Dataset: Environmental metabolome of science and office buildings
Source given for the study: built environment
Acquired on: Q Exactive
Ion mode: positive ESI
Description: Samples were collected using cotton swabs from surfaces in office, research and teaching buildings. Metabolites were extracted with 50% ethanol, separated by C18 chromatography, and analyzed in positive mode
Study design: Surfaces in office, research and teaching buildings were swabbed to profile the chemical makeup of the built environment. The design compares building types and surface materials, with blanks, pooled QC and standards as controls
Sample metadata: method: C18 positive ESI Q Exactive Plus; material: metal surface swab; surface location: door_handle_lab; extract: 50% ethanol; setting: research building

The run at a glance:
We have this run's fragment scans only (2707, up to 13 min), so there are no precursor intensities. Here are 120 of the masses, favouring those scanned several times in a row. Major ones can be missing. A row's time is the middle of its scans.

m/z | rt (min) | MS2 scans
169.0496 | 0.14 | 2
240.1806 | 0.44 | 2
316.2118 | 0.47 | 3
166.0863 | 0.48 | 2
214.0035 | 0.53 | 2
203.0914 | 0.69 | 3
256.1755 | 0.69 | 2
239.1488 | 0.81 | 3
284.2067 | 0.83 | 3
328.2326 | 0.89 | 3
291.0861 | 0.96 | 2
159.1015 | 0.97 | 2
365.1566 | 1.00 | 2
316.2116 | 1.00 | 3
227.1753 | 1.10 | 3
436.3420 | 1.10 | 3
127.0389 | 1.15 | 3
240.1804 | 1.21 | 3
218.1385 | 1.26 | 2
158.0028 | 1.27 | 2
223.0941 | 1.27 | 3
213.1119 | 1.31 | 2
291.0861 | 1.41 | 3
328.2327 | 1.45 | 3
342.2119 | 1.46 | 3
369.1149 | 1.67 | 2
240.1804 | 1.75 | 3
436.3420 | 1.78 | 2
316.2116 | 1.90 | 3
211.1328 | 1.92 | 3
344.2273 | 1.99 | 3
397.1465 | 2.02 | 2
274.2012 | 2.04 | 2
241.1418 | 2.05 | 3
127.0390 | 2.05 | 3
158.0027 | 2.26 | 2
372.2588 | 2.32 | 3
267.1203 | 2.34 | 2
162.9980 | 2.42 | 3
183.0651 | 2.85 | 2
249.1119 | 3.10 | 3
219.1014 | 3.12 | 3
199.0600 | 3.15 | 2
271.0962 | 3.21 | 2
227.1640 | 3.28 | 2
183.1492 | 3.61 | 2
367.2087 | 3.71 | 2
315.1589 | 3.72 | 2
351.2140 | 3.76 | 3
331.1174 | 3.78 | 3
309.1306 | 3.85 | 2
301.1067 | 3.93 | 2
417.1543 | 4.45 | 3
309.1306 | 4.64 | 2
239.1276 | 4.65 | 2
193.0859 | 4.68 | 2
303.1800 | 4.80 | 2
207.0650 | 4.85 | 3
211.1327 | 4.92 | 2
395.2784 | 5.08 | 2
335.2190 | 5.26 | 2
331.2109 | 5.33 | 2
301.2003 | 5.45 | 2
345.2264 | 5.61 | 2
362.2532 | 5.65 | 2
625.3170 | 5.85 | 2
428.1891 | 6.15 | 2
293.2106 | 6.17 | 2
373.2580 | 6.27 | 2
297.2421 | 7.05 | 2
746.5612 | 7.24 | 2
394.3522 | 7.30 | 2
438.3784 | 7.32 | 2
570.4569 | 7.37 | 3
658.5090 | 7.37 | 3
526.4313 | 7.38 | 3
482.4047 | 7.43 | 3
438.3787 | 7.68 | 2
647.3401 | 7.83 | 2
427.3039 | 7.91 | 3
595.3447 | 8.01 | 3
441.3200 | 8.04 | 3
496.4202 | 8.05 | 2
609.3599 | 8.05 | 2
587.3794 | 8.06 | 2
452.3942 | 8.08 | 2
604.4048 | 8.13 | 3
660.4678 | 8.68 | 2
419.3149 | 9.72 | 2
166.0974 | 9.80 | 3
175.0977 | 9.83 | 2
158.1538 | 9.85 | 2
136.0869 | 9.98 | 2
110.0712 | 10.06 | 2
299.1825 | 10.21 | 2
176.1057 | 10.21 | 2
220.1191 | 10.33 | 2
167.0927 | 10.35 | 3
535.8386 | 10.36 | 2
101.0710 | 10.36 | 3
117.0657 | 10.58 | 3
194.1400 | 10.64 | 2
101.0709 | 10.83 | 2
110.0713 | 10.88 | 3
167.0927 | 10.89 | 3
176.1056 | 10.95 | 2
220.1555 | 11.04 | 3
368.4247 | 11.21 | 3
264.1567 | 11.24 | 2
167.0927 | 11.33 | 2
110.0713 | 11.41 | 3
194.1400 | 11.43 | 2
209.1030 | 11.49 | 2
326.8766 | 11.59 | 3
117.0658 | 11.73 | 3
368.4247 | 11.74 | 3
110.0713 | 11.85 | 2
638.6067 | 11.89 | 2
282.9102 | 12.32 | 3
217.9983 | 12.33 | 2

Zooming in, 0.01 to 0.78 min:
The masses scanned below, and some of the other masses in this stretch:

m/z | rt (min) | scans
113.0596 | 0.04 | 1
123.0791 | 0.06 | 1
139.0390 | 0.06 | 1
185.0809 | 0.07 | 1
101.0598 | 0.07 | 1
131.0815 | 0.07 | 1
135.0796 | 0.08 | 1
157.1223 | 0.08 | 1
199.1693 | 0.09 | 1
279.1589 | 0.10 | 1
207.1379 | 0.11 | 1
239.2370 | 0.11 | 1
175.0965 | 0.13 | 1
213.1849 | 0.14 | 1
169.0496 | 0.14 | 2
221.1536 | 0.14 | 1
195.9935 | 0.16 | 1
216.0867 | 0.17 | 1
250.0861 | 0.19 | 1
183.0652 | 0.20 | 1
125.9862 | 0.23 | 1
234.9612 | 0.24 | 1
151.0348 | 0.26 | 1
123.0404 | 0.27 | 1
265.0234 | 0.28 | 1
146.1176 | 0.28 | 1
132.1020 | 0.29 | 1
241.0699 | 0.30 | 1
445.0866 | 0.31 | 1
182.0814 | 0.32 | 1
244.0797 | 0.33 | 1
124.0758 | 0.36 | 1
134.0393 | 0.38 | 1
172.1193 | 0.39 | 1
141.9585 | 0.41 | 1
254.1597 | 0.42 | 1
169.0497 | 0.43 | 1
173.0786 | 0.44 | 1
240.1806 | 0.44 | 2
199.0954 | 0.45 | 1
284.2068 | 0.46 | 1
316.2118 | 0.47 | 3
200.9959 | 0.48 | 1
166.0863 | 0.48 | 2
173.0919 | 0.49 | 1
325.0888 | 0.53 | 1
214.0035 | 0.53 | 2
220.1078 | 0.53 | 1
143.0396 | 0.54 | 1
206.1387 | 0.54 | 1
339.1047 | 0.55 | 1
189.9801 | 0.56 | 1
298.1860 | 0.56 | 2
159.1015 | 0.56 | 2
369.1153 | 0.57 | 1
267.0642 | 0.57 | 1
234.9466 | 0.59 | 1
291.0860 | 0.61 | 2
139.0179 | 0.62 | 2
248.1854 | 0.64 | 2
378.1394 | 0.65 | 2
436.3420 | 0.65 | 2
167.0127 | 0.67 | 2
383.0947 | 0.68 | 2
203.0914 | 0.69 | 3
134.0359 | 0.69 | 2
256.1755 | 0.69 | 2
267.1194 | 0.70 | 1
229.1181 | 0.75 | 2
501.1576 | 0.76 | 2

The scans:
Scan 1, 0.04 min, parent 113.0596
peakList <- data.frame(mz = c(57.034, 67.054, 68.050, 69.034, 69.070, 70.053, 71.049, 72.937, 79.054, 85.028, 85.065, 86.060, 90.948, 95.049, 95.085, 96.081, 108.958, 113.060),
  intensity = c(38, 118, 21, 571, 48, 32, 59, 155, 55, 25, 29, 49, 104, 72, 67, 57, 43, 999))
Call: The ion is C6H9O2+. (p = 1.00).
Structure candidates for C6H10O3 [M+H-H2O]+, most likely first: (Hydroxyethyl)methacrylate, C=C(C)C(=O)OCCO, p=14% | something else, p=86%
Assigned peaks: m/z 113.060 C6H9O2+ precursor | m/z 95.049 C6H7O+ (H2O lost) | m/z 85.065 C5H9O+ (CO lost) | m/z 85.028 C4H5O2+ (C2H4 lost) | m/z 71.049 C4H7O+ (C2H2O lost) | m/z 69.070 C5H9+ (CO2 lost) | m/z 69.034 C4H5O+ (C2H4O lost) | m/z 67.054 C5H7+ (CH2O2 lost) | m/z 57.034 C3H5O+ (C3H4O lost)

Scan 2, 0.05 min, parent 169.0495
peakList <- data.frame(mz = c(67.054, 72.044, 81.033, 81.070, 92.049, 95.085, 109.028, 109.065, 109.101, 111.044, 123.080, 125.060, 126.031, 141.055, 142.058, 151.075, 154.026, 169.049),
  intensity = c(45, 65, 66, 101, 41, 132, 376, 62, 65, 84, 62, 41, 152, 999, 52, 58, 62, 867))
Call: Likely formula C8H8O4 ([M+H]+, ion C8H9O4+). (p = 0.78).
Structure candidates for C8H8O4 [M+H]+, most likely first: 2,6-Dimethoxyquinone, COC1=CC(=O)C=C(OC)C1=O, p=22% | 4,5-dimethoxycyclohexa-3,5-diene-1,2-dione, COC1=CC(=O)C(=O)C=C1OC, p=20% | 2,5-Dimethoxy-1,4-benzoquinone, COC1=CC(=O)C(OC)=CC1=O, p=11% | 2,3-Dimethoxy-1,4-benzoquinone, COC1=C(OC)C(=O)C=CC1=O, p=6% | 3,5-dimethoxycyclohexa-3,5-diene-1,2-dione, COC1=CC(=O)C(=O)C(OC)=C1, p=4% | something else, p=37%
Assigned peaks: m/z 169.049 C8H9O4+ precursor | m/z 141.055 C7H9O3+ (CO lost) | m/z 126.031 C6H6O3+• | m/z 125.060 C7H9O2+ (CO2 lost) | m/z 111.044 C6H7O2+ (C2H2O2 lost) | m/z 109.028 C6H5O2+ (C2H4O2 lost) | m/z 81.070 C6H9+ (C2O4 lost) | m/z 81.033 C5H5O+ (C3H4O3 lost) | m/z 67.054 C5H7+ (C3H2O4 lost)

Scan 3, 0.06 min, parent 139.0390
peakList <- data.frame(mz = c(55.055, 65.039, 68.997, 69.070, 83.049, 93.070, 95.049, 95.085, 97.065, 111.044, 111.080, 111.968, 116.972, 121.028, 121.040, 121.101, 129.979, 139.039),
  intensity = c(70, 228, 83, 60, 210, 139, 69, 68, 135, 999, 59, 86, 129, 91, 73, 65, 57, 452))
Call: Likely formula C7H6O3 ([M+H]+, ion C7H7O3+). (p = 0.94).
Structure candidates for C7H6O3 [M+H]+, most likely first: COC1=CC(=O)C=CC1=O, p=13% | 4-methoxycyclohexa-3,5-diene-1,2-dione, COC1=CC(=O)C(=O)C=C1, p=9% | 3-methoxy-[1,2]benzoquinone, COC1=CC=CC(=O)C1=O, p=7% | 2-hydroxy-5-methylcyclohexa-2,5-diene-1,4-dione, CC1=CC(=O)C(O)=CC1=O, p=5% | 4-(hydroxymethyl)cyclohexa-3,5-diene-1,2-dione, O=C1C=CC(CO)=CC1=O, p=4% | something else, p=62%
Assigned peaks: m/z 139.039 C7H7O3+ precursor | m/z 121.028 C7H5O2+ (H2O lost) | m/z 111.044 C6H7O2+ (CO lost) | m/z 95.049 C6H7O+ (CO2 lost) | m/z 83.049 C5H7O+ (C2O2 lost) | m/z 68.997 C3HO2+ (C4H6O lost) | m/z 65.039 C5H5+ (C2H2O3 lost) | m/z 55.055 C4H7+ (C3O3 lost)

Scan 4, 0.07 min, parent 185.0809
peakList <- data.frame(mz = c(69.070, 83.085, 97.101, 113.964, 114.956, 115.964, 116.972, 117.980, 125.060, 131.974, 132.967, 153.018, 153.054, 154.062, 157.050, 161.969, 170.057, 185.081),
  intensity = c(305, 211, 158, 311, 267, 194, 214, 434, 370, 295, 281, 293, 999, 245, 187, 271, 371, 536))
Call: Likely formula C9H12O4 ([M+H]+, ion C9H13O4+). (p = 0.98). Class: Phenols.
Assigned peaks: m/z 185.081 C9H13O4+ precursor | m/z 170.057 C8H10O4+• | m/z 157.050 C7H9O4+ (C2H4 lost) | m/z 154.062 C8H10O3+• | m/z 153.054 C8H9O3+ (CH4O lost) | m/z 125.060 C7H9O2+ (C2H4O2 lost) | m/z 97.101 C7H13+ (C2O4 lost) | m/z 83.085 C6H11+ (C3H2O4 lost) | m/z 69.070 C5H9+ (C4H4O4 lost)

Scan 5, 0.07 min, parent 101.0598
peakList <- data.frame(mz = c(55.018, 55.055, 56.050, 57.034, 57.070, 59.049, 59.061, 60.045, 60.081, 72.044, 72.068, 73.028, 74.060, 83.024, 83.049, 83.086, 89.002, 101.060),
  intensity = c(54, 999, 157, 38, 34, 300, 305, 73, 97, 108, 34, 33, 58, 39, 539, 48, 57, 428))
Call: Likely formula C5H8O2 ([M+H]+, ion C5H9O2+). (p = 0.93).
Structure candidates for C5H8O2 [M+H]+, most likely first: 5-valerolactone, O=C1CCCCO1, p=12% | pent-2-enoic acid, CCC=CC(=O)O, p=11% | 4-ethyloxetan-2-one, CCC1CC(=O)O1, p=3% | Cyclobutanecarboxylic acid, O=C(O)C1CCC1, p=3% | something else, p=71%
Assigned peaks: m/z 101.060 C5H9O2+ precursor | m/z 83.049 C5H7O+ (H2O lost) | m/z 59.049 C3H7O+ (C2H2O lost) | m/z 55.055 C4H7+ (CH2O2 lost) | m/z 55.018 C3H3O+ (C2H6O lost)

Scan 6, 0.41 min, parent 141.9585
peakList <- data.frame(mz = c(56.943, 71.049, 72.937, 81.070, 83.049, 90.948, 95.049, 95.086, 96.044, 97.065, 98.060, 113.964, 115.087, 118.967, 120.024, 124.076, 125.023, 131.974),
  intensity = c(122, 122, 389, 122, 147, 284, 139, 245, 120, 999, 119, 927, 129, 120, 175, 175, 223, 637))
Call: Reads as iron adduct ion (FeC3H4NO2+). (p = 0.97)

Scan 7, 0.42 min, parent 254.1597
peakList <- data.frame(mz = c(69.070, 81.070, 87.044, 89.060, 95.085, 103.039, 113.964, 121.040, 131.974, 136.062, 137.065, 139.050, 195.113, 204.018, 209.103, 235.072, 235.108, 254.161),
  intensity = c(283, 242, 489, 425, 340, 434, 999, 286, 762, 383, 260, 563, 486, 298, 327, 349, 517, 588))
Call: Tentative composition C10H24NO6+. A better scan would help confirm this.

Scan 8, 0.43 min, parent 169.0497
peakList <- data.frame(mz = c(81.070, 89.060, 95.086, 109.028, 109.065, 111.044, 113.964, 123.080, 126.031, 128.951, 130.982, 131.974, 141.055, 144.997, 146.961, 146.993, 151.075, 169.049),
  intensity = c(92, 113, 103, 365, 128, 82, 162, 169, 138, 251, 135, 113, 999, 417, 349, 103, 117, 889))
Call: Likely formula C8H8O4 ([M+H]+, ion C8H9O4+).

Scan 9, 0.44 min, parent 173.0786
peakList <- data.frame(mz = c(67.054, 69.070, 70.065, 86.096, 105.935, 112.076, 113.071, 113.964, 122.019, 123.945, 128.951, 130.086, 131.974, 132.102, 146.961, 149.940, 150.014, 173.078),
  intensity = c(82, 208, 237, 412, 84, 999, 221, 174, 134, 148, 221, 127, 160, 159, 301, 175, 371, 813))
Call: Low-mass fragments fit 113.071 C5H9N2O+, 70.065 C4H8N+.

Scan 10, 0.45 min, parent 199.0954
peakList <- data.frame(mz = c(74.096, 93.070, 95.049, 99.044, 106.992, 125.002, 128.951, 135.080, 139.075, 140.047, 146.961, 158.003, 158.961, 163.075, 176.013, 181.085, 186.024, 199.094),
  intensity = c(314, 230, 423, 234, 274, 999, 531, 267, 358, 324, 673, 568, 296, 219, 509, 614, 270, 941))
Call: Neutral losses: H2O to 181.085, 2 H2O to 163.075, C2H4O2 to 139.075, CH2O2 + H2O to 135.080. Low-mass fragments fit 139.075 C8H11O2+, 135.080 C9H11O+, 99.044 C5H7O2+, 95.049 C6H7O+, 93.070 C7H9+.

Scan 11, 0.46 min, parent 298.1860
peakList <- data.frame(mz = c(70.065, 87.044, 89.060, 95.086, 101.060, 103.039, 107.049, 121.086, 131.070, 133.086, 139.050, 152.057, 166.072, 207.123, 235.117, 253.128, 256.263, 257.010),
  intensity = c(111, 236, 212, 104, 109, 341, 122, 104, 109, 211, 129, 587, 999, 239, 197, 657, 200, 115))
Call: Likely formula C12H24O7 ([M+NH4]+, ion C12H28NO7+). A better scan would help confirm this. (p = 0.90).
Structure candidates for C12H24O7 [M+NH4]+, most likely first: CCOC(=O)COCCOCCOCCOCCO, p=43% | something else, p=57%
Assigned peaks: m/z 253.128 C10H21O7+ (C2H7N lost) | m/z 235.117 C10H19O6+ | m/z 207.123 C9H19O5+ (C3H9NO2 lost) | m/z 133.086 C6H13O3+ (C6H15NO4 lost) | m/z 131.070 C6H11O3+ | m/z 121.086 C5H13O3+ (C7H15NO4 lost) | m/z 107.049 C7H7O+ | m/z 103.039 C4H7O3+ | m/z 101.060 C5H9O2+ | m/z 95.086 C7H11+ | m/z 89.060 C4H9O2+ | m/z 87.044 C4H7O2+

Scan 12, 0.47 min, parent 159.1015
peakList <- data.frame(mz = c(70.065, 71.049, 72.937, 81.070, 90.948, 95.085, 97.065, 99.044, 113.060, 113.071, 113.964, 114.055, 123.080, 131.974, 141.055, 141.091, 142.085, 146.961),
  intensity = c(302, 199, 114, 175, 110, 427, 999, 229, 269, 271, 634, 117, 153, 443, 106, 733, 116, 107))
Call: Neutral losses: H2O to 141.091, 2 H2O to 123.080, C2H6O to 113.060, CH2O2 + H2O to 95.085. Low-mass fragments fit 141.091 C8H13O2+, 114.055 C5H8NO2+, 113.071 C5H9N2O+, 113.060 C6H9O2+, 99.044 C5H7O2+, 97.065 C6H9O+, 95.085 C7H11+, 81.070 C6H9+, 71.049 C4H7O+.

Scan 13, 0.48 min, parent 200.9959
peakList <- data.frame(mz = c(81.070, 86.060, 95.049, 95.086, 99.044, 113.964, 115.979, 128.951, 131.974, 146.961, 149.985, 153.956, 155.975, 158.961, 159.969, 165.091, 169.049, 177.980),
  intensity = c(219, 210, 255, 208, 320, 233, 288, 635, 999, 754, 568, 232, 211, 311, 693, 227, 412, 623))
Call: Reads as iron adduct ion (FeC5H9N2O3+). (p = 0.91)

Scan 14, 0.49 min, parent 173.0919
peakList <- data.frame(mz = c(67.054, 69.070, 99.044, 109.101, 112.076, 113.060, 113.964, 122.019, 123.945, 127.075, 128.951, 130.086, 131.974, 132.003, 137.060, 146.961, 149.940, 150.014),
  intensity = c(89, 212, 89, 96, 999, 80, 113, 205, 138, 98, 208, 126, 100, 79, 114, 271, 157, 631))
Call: The ion is C7H13N2O3+. A better scan would help confirm this. Some main peaks are unassigned, so the spectrum may be mixed.

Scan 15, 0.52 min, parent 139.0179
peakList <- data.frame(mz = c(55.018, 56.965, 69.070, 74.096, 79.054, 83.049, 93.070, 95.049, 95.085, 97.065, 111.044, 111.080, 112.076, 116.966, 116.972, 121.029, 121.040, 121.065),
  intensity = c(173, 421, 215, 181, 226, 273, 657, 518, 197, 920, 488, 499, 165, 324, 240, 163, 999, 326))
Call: No confident match or formula.

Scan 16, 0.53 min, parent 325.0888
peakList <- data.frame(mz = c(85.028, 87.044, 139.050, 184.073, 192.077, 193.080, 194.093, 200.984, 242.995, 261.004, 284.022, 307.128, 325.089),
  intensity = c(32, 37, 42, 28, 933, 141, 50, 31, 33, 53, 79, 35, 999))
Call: Tentative composition C13H18NaO8+. Another ion of the same compound would help confirm this.

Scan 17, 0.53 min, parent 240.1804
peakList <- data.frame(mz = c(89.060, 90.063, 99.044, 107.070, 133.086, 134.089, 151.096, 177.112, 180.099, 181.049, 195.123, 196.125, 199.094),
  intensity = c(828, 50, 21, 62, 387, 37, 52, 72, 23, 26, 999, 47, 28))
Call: [M+NH4]+ of C10H22O5, probably 3,6,9,12-Tetraoxatetradecan-1-ol, CCOCCOCCOCCOCCO. (p = 0.72).
Structure candidates for C10H22O5 [M+NH4]+, most likely first: 3,6,9,12-Tetraoxatetradecan-1-ol, CCOCCOCCOCCOCCO, p=72% | something else, p=28%
Assigned peaks: m/z 195.123 C8H19O5+ (C2H7N lost) | m/z 177.112 C8H17O4+ | m/z 151.096 C6H15O4+ from *OCCOCCOCCO | m/z 107.070 C4H11O3+ from *OCCOCCO | m/z 89.060 C4H9O2+

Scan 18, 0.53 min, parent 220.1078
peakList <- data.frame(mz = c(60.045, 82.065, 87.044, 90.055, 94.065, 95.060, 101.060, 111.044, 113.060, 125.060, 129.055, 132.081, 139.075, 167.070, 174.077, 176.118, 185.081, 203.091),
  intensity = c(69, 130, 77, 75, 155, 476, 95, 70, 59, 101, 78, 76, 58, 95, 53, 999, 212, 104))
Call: Likely formula C11H13N3O2 ([M+H]+, ion C11H14N3O2+). (p = 0.90).
Assigned peaks: m/z 176.118 C10H14N3+ (CO2 lost) | m/z 139.075 C8H11O2+ (C3H3N3 lost) | m/z 132.081 C9H10N+ (C2H4N2O2 lost) | m/z 125.060 C7H9O2+ (C4H5N3 lost) | m/z 113.060 C6H9O2+ (C5H5N3 lost) | m/z 111.044 C6H7O2+ (C5H7N3 lost) | m/z 101.060 C5H9O2+ (C6H5N3 lost) | m/z 95.060 C5H7N2+ (C6H7NO2 lost) | m/z 94.065 C6H8N+ (C5H6N2O2 lost) | m/z 90.055 C3H8NO2+ (C8H6N2 lost) | m/z 87.044 C4H7O2+ (C7H7N3 lost) | m/z 82.065 C5H8N+ (C6H6N2O2 lost) | m/z 60.045 C2H6NO+ (C9H8N2O lost)

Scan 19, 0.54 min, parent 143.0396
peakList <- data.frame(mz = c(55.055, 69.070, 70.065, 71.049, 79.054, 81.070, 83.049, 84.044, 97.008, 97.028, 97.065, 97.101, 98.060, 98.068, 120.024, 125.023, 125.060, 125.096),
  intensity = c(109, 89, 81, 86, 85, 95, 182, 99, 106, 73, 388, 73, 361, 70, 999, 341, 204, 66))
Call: Low-mass fragments fit 98.060 C5H8NO+, 97.065 C6H9O+, 84.044 C4H6NO+, 83.049 C5H7O+, 81.070 C6H9+, 79.054 C6H7+, 71.049 C4H7O+, 70.065 C4H8N+, 69.070 C5H9+.

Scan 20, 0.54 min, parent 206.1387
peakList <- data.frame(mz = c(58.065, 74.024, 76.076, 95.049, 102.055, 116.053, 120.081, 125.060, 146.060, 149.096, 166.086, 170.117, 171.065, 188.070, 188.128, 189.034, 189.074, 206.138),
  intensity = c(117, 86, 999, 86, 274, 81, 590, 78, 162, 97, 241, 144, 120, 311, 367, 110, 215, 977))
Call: Likely Dexpanthenol, CC(C)(CO)C(O)C(=O)NCCCO or a close isomer (C9H19NO4, [M+H]+). (p = 0.75).
Structure candidates for C9H19NO4 [M+H]+, most likely first: Dexpanthenol, CC(C)(CO)C(O)C(=O)NCCCO, p=40% | 2,2-dihydroxy-N-(3-hydroxypropyl)-3,3-dimethylbutanamide, CC(C)(C)C(O)(O)C(=O)NCCCO, p=6% | 2,4-dihydroxy-2-(3-hydroxypropylamino)-3,3-dimethylbutanal, CC(C)(CO)C(O)(C=O)NCCCO, p=4% | something else, p=50%
Assigned peaks: m/z 206.138 C9H20NO4+ precursor | m/z 188.128 C9H18NO3+ (H2O lost) | m/z 170.117 C9H16NO2+ (2 H2O lost) | m/z 125.060 C7H9O2+ | m/z 120.081 C8H10N+ | m/z 102.055 C4H8NO2+ (C5H12O2 lost) | m/z 95.049 C6H7O+ | m/z 76.076 C3H10NO+ (C6H10O3 lost) | m/z 74.024 C2H4NO2+ (C7H16O2 lost) | m/z 58.065 C3H8N+ (C6H12O4 lost)

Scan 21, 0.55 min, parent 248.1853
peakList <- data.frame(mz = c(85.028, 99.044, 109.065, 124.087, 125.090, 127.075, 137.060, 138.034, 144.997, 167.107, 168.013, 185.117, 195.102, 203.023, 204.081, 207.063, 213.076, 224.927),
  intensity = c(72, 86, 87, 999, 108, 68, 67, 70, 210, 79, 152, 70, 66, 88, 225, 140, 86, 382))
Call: Tentative composition C12H26NO4+. A better scan would help confirm this.

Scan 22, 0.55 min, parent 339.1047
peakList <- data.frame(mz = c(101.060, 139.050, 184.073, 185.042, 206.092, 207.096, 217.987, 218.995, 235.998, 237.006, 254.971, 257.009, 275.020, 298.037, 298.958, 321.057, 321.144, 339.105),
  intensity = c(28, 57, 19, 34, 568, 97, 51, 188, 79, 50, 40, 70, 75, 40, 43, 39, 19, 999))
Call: The ion is C14H20NaO8+. A better scan would help confirm this.

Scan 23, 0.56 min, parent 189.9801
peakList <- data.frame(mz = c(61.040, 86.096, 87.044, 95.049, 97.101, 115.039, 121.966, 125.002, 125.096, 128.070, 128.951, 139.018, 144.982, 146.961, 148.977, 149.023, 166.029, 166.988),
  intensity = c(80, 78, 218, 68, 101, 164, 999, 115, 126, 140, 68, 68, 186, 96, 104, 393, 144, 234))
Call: Likely metal adduct ion. (p = 0.60)

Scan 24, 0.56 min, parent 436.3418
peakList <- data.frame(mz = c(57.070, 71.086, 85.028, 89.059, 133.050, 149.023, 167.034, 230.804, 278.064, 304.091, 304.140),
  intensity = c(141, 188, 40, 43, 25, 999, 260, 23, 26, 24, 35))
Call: Likely formula C26H42O4 ([M+NH4]+, ion C26H46NO4+). (p = 0.92). Class: Benzene and substituted derivatives.
Structure candidates for C26H42O4 [M+NH4]+, most likely first: Dinonyl phthalate, CCCCCCCCCOC(=O)c1ccccc1C(=O)OCCCCCCCCC, p=11% | Octyl decyl phthalate, CCCCCCCCCCOC(=O)c1ccccc1C(=O)OCCCCCCCC, p=5% | 1-O-heptyl 2-O-undecyl benzene-1,2-dicarboxylate, CCCCCCCCCCCOC(=O)c1ccccc1C(=O)OCCCCCCC, p=4% | bis(2-ethylheptyl) benzene-1,2-dicarboxylate, CCCCCC(CC)COC(=O)c1ccccc1C(=O)OCC(CC)CCCCC, p=3% | something else, p=77%
Assigned peaks: m/z 167.034 C8H7O4+ | m/z 149.023 C8H5O3+ | m/z 71.086 C5H11+ | m/z 57.070 C4H9+

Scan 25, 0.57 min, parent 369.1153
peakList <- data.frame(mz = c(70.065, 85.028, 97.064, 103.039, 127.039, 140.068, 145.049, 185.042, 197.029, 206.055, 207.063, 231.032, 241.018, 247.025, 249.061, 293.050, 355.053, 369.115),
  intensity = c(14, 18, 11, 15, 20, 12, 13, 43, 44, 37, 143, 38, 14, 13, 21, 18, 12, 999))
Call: Likely formula C15H22O9 ([M+Na]+, ion C15H22NaO9+). (p = 0.82).
Assigned peaks: m/z 369.115 C15H22NaO9+ precursor | m/z 249.061 C9H13O8+ (C6H9NaO lost) | m/z 207.063 C9H12NaO4+ (C6H10O5 lost) | m/z 206.055 C9H11NaO4+• | m/z 197.029 C5H9O8+ (C10H13NaO lost) | m/z 185.042 C6H10NaO5+ (C9H12O4 lost) | m/z 145.049 C6H9O4+ | m/z 127.039 C6H7O3+ | m/z 103.039 C4H7O3+ | m/z 97.064 C6H9O+ | m/z 85.028 C4H5O2+

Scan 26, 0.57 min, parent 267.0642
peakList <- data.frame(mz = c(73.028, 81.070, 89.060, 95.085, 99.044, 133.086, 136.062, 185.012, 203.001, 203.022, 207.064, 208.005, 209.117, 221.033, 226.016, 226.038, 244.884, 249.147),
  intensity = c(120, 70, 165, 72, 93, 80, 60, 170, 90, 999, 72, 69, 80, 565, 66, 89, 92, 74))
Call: Low-mass fragments fit 136.062 C5H6N5+, 133.086 C6H13O3+, 99.044 C5H7O2+, 95.085 C7H11+, 89.060 C4H9O2+, 81.070 C6H9+, 73.028 C3H5O2+.

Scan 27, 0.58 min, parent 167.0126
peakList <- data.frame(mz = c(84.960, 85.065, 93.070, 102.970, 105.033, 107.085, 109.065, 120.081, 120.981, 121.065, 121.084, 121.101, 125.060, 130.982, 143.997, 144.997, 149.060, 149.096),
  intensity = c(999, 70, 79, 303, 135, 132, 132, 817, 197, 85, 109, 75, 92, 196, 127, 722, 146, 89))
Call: Likely inorganic or metal-containing ion. A better scan would help confirm this. (p = 0.78)

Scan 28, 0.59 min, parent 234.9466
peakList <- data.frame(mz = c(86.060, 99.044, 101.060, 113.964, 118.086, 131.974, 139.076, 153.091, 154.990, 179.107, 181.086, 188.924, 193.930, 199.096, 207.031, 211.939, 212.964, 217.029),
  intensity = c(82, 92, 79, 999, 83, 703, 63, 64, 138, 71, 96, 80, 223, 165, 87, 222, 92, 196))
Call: Reads as iron adduct ion (FeC4H7N2O4S+). (p = 0.63)

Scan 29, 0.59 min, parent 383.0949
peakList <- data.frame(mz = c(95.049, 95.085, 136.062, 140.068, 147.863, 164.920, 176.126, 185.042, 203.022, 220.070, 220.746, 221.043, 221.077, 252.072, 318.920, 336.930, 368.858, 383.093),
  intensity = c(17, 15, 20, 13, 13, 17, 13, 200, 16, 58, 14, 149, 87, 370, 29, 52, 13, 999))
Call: Tentative composition C15H20NaO10+. A better scan would help confirm this. (p = 0.88).
Structure candidates for C15H20O10 [M+Na]+, most likely first: Glucosyringic acid, COc1cc(C(=O)O)cc(OC)c1OC1OC(CO)C(O)C(O)C1O, p=4% | Benzoic acid + 1O, 2MeO, O-Hex, COc1cc(C(=O)OC2OC(CO)C(O)C(O)C2O)cc(OC)c1O, p=3% | COc1cc(C(=O)OC2C(O)C(O)C(O)C(O)C2O)cc(OC)c1O, p=3% | something else, p=90%
Assigned peaks: m/z 383.093 C15H20NaO10+ precursor | m/z 221.077 C10H14NaO4+ (C5H6O6 lost) | m/z 221.043 C9H10NaO5+ (C6H10O5 lost) | m/z 220.070 C10H13NaO4+• | m/z 185.042 C6H10NaO5+ (C9H10O5 lost) | m/z 95.085 C7H11+ | m/z 95.049 C6H7O+

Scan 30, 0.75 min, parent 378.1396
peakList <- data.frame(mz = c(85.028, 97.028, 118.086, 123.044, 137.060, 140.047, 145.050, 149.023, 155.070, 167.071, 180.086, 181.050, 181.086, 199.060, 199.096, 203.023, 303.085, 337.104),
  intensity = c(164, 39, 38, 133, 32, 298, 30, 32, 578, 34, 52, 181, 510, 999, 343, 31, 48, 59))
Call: Glucosyringic acid, COc1cc(C(=O)O)cc(OC)c1OC1OC(CO)C(O)C(O)C1O or a close isomer (C15H20O10, [M+NH4]+). (p = 0.93). Class: Tannins.
Structure candidates for C15H20O10 [M+NH4]+, most likely first: Glucosyringic acid, COc1cc(C(=O)O)cc(OC)c1OC1OC(CO)C(O)C(O)C1O, p=35% | Benzoic acid + 1O, 2MeO, O-Hex, COc1cc(C(=O)OC2OC(CO)C(O)C(O)C2O)cc(OC)c1O, p=18% | something else, p=47%
Assigned peaks: m/z 199.096 C10H15O4+ (C5H9NO6 lost) | m/z 199.060 C9H11O5+ (C6H13NO5 lost) | m/z 181.086 C10H13O3+ (C5H11NO7 lost) | m/z 181.050 C9H9O4+ (C6H15NO6 lost) | m/z 180.086 C6H14NO5+ (C9H10O5 lost) | m/z 155.070 C8H11O3+ | m/z 140.047 C7H8O3+• | m/z 123.044 C7H7O2+ | m/z 85.028 C4H5O2+

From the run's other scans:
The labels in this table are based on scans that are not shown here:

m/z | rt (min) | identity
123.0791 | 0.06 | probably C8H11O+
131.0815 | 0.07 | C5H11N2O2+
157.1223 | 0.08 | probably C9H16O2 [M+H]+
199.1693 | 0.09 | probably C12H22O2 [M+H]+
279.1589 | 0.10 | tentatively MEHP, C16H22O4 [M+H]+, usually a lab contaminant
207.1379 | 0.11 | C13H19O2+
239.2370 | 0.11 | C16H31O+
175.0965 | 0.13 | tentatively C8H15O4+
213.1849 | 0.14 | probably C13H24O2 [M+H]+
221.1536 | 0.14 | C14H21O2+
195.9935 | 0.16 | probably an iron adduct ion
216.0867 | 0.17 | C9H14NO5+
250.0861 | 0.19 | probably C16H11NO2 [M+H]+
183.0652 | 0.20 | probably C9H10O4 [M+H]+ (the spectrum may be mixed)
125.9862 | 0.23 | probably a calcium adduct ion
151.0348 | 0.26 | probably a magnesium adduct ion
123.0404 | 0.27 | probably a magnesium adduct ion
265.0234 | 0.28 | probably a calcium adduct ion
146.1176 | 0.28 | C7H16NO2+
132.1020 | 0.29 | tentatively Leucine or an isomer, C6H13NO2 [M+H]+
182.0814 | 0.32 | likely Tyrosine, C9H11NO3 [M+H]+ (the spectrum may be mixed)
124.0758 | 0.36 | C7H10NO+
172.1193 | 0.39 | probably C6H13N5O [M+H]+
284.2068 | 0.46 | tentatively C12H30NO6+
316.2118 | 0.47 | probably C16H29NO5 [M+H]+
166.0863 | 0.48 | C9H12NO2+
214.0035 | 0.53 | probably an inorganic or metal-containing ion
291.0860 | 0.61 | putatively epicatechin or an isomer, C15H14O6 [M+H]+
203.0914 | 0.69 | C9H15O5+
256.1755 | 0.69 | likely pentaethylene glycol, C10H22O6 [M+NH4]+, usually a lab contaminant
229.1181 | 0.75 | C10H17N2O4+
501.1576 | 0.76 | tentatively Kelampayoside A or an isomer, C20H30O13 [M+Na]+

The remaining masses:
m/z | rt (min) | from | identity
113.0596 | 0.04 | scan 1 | C6H9O2+
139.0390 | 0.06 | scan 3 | probably C7H6O3 [M+H]+
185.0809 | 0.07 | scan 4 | probably C9H12O4 [M+H]+
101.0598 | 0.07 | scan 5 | probably C5H8O2 [M+H]+
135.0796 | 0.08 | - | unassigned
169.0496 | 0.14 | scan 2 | probably C8H8O4 [M+H]+
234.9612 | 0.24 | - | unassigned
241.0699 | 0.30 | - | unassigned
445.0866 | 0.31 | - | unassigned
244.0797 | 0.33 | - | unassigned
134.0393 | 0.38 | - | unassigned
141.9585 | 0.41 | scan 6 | probably an iron adduct ion
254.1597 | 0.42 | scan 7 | tentatively C10H24NO6+
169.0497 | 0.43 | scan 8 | probably C8H8O4 [M+H]+
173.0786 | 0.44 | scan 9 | unassigned
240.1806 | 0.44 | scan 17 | likely 3,6,9,12-Tetraoxatetradecan-1-ol, C10H22O5 [M+NH4]+, usually a lab contaminant
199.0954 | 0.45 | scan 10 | unassigned
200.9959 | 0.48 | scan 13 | probably an iron adduct ion
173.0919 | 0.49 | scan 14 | probably C7H13N2O3+ (the spectrum may be mixed)
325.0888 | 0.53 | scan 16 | tentatively C13H18NaO8+
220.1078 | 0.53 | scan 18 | probably C11H13N3O2 [M+H]+
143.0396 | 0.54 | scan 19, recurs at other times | unassigned (perhaps background, or a peak's tail)
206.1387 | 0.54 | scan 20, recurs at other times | likely Dexpanthenol or an isomer, C9H19NO4 [M+H]+ (perhaps background, or a peak's tail)
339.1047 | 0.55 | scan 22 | probably C14H20NaO8+
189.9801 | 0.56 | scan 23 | probably a metal adduct ion
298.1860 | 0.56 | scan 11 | probably C12H24O7 [M+NH4]+
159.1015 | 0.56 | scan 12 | unassigned
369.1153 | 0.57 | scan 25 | probably C15H22O9 [M+Na]+
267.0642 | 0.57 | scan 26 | unassigned
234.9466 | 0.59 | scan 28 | probably an iron adduct ion
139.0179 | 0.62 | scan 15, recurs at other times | unassigned (perhaps background, or a peak's tail)
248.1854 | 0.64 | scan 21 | tentatively C12H26NO4+
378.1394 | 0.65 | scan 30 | Glucosyringic acid or an isomer, C15H20O10 [M+NH4]+
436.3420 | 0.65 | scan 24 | probably C26H42O4 [M+NH4]+
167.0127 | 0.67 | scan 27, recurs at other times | probably an inorganic or metal-containing ion (perhaps background, or a peak's tail)
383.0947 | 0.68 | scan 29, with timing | probably [M+Na]+ of the molecule that gives 378.1394 (Glucosyringic acid or an isomer)
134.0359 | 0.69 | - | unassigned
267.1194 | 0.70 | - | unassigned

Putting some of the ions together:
- At 0.65 min, 2 masses probably come from one molecule, Glucosyringic acid or an isomer (C15H20O10): 378.1394 [M+NH4]+ and 383.0947 [M+Na]+.